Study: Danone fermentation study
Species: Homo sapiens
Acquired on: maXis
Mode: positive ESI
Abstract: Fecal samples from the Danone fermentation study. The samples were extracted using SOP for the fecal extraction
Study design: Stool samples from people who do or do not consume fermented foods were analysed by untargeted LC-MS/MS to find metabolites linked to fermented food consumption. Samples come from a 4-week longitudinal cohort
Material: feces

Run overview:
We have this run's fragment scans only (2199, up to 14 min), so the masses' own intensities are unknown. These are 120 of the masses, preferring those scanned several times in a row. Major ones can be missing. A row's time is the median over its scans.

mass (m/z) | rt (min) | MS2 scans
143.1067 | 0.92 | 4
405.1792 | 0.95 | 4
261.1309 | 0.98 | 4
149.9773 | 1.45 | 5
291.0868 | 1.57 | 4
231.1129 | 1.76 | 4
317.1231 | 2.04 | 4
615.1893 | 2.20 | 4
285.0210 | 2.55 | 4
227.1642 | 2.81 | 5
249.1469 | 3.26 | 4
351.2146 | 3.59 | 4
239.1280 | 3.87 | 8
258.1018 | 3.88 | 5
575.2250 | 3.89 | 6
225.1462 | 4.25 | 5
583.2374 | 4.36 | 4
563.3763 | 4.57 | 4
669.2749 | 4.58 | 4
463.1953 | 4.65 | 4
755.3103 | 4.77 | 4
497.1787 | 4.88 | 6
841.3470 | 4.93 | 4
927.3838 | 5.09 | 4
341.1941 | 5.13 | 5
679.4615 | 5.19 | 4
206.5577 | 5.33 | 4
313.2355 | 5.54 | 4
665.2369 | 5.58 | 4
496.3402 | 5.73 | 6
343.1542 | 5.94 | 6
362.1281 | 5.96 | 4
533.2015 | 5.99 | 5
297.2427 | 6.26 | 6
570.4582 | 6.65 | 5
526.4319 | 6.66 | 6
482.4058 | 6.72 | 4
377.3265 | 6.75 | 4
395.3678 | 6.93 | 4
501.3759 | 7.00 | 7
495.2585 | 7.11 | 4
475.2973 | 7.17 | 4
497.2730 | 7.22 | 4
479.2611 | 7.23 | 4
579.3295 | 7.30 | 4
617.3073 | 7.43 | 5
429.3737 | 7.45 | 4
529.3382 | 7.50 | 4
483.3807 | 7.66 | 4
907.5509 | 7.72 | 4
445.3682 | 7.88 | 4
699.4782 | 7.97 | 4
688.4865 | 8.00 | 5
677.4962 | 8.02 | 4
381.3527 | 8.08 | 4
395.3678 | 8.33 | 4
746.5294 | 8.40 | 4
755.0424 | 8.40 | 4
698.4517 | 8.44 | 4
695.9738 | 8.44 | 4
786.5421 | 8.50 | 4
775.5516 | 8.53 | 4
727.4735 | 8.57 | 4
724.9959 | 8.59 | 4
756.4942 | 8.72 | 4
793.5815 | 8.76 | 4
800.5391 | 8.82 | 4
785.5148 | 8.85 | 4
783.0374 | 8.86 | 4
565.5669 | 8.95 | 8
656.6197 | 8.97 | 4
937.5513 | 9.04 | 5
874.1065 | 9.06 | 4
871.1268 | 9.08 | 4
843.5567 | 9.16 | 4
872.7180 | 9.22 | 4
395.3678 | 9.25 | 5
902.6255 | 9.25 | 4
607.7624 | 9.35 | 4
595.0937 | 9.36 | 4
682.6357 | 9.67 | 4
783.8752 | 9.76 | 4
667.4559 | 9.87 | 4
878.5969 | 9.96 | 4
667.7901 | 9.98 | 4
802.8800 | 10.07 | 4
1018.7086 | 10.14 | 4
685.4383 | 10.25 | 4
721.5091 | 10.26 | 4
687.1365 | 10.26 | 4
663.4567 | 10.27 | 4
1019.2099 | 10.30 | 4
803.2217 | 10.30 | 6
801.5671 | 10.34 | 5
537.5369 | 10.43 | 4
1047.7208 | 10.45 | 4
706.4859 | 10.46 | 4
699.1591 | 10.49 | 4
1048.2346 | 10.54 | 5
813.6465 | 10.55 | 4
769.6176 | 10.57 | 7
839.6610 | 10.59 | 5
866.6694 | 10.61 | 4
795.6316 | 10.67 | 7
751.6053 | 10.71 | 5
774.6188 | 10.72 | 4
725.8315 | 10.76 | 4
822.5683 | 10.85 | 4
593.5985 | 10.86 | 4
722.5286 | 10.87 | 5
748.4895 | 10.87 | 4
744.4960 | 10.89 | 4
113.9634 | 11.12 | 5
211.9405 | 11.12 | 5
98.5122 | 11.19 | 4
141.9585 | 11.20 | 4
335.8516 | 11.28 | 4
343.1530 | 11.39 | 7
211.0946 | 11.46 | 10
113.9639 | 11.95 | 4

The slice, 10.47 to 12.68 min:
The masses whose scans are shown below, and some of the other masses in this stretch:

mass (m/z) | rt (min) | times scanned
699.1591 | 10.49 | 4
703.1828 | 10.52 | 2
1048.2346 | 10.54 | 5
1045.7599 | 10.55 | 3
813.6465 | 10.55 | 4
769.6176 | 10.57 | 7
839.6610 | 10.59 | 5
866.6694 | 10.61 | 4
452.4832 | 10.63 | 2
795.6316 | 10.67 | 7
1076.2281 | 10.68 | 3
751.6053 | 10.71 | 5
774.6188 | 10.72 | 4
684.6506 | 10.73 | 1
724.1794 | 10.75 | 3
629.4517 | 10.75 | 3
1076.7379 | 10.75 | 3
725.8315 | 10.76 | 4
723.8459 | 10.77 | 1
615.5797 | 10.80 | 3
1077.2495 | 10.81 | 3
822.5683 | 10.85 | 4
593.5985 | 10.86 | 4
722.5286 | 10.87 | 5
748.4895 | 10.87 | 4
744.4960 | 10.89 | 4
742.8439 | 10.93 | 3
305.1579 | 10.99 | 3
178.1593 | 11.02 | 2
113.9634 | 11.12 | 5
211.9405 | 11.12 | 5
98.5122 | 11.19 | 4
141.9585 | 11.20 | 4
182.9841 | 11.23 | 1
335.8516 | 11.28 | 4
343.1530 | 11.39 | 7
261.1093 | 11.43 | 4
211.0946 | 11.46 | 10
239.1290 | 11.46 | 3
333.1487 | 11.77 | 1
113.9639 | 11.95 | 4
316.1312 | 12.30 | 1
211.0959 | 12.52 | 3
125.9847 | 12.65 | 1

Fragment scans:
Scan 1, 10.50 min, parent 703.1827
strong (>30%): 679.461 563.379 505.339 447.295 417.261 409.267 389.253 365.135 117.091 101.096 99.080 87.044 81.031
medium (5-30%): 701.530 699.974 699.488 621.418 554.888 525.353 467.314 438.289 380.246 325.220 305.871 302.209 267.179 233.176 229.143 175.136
Small ions: 101.096 C6H13O+, 87.044 C4H7O2+.

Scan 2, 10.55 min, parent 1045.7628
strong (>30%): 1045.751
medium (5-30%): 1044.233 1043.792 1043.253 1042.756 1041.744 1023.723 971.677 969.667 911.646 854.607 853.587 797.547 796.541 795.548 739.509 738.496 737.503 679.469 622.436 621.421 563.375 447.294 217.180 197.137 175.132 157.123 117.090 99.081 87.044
Small ions: 157.123 C9H17O2+, 99.081 C6H11O+, 87.044 C4H7O2+.

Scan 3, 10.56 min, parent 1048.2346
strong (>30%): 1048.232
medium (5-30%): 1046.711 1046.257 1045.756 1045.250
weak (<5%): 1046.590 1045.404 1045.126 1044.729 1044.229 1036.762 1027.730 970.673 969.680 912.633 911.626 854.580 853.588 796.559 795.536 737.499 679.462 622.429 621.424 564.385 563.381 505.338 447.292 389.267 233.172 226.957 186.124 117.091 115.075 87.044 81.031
Small ions: 117.091 C6H13O2+, 115.075 C6H11O2+, 87.044 C4H7O2+.

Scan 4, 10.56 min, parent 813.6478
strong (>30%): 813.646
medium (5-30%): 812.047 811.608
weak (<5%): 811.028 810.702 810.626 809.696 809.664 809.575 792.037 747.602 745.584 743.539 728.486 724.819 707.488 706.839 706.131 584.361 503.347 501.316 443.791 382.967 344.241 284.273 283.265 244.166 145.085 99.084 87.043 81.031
Neutral losses: C5H8 to 745.584. Small ions: 87.043 C4H7O2+.

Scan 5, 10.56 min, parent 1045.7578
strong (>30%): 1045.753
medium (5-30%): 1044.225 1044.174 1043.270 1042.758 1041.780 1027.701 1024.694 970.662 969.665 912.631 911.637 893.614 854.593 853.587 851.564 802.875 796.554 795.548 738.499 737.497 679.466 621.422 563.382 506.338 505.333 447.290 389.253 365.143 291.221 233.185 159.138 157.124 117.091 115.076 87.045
Small ions: 159.138 C9H19O2+, 117.091 C6H13O2+, 115.076 C6H11O2+, 87.045 C4H7O2+.

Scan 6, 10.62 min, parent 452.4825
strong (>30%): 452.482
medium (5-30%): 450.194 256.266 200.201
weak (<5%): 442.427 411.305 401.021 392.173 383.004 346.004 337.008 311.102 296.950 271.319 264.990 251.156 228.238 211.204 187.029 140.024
Ion formula probably C30H62NO+.

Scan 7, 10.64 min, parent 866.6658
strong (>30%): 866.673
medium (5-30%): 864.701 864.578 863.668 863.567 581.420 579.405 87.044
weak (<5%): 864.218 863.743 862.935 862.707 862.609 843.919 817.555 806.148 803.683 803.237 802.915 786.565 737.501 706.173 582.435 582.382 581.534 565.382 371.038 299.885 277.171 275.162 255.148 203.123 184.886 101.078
Ion formula probably C48H93NNaO10+. This ion alone may not settle the call.

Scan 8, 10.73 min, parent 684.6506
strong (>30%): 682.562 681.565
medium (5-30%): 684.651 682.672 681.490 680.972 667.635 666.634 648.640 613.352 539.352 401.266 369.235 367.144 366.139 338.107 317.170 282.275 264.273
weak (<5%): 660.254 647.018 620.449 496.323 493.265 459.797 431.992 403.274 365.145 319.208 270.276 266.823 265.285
Ion formula probably C42H86NO5+. Much of the strong signal is not assigned to this ion.

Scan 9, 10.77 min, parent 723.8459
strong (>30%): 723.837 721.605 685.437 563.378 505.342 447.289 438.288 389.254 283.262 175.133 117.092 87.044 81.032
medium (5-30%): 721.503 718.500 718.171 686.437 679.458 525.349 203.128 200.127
Small ions: 117.092 C6H13O2+, 87.044 C4H7O2+.

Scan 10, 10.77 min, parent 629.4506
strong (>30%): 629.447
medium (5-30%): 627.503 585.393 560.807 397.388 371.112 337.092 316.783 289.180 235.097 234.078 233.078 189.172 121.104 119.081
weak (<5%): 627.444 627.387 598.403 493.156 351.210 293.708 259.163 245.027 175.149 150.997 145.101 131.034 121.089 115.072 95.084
Small ions: 145.101 C11H13+, 119.081 C4H11N2O2+.

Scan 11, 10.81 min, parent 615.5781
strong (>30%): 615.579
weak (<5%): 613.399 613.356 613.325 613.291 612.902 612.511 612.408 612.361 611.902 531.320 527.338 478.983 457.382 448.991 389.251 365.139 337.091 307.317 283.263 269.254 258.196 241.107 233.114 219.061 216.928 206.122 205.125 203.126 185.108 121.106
Ion formula probably C38H76N2NaO2+. This ion alone may not settle the call.

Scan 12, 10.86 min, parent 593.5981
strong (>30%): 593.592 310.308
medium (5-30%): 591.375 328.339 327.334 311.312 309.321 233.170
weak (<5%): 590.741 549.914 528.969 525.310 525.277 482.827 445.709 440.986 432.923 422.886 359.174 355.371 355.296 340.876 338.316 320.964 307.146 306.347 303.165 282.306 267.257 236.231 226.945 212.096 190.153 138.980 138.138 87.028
[M+H]+ of C38H76N2O2; a weak lead is CCCCCCCCCCCCCCCCCC(=O)NCCNC(=O)CCCCCCCCCCCCCCCCC or something close to it. This scan alone may not settle the call.
Peak formulas, by exact mass:
  310.308 = C20H40NO+
  593.592 = C38H77N2O2+ (precursor)

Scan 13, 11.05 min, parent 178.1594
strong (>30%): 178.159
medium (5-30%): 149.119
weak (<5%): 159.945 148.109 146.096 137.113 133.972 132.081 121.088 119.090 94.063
Likely formula C12H19N ([M+H]+, ion C12H20N+).
Possible structures (probability):
  0.14 triethyl(phenyl)azanium, CC[N+](CC)(CC)c1ccccc1 as [M]+
  0.09 5-ethyl-N-methyl-2-propan-2-ylaniline, CCc1ccc(C(C)C)c(NC)c1 as [M+H]+
  0.06 4-methyl-2,6-di(propan-2-yl)pyridine, Cc1cc(C(C)C)nc(C(C)C)c1 as [M+H]+
  0.71 other
Peak formulas, by exact mass:
  121.088 = C8H11N+•
  149.119 = C10H15N+•
  178.159 = C12H20N+ (precursor)

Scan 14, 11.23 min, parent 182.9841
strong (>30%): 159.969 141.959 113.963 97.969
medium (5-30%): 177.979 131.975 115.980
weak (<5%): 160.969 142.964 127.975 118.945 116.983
Likely inorganic or metal-containing ion.

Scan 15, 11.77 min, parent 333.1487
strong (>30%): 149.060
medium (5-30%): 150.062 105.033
Formula candidates: C22H21O3+ 0.43.

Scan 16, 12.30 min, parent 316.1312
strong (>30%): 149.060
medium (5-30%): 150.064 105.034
Formula candidates: C14H23NO5P+ 0.47.

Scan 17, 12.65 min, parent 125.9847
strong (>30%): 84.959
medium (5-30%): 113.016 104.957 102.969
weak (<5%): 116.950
Likely inorganic or metal-containing ion.

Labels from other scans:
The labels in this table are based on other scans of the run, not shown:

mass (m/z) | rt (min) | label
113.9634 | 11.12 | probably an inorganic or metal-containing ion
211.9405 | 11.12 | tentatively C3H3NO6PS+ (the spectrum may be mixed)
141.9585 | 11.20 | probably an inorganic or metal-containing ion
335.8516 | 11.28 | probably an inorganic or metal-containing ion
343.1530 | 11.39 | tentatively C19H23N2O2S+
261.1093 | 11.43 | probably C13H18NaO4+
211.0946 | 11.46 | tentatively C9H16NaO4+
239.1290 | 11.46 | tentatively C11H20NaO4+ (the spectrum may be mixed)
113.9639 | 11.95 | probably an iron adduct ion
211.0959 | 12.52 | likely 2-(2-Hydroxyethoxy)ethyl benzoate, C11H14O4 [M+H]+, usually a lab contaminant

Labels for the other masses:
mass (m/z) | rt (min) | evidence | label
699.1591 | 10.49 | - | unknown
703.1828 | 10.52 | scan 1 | unknown
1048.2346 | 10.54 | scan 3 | unknown
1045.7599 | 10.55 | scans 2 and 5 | unknown
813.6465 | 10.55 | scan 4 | unknown
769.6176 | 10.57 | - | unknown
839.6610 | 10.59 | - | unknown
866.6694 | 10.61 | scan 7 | tentatively C48H93NNaO10+
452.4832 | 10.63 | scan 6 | tentatively C30H62NO+
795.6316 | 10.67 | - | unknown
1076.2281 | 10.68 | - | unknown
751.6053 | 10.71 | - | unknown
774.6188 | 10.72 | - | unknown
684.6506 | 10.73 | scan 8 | tentatively C42H86NO5+ (the spectrum may be mixed)
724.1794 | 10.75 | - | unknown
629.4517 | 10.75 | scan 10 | unknown
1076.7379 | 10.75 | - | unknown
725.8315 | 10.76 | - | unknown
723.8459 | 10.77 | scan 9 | unknown
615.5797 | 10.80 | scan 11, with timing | probably [M+Na]+ of the molecule that gives 593.5985 (C38H76N2O2), usually a lab contaminant
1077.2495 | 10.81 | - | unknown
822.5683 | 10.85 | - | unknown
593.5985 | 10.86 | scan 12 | tentatively CCCCCCCCCCCCCCCCCC(=O)NCCNC(=O)CCCCCCCCCCCCCCCCC or an isomer, C38H76N2O2 [M+H]+, usually a lab contaminant
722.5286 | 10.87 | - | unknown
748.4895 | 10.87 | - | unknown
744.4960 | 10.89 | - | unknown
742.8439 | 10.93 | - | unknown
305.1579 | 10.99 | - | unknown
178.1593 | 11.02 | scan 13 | probably C12H19N [M+H]+
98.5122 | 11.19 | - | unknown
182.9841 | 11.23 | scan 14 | probably an inorganic or metal-containing ion
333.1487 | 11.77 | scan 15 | unknown
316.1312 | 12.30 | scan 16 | unknown
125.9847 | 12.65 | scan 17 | probably an inorganic or metal-containing ion

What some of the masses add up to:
- At 10.86 min, 2 masses probably come from one molecule, tentatively CCCCCCCCCCCCCCCCCC(=O)NCCNC(=O)CCCCCCCCCCCCCCCCC or an isomer (C38H76N2O2), usually a lab contaminant: 593.5985 [M+H]+ and 615.5797 [M+Na]+.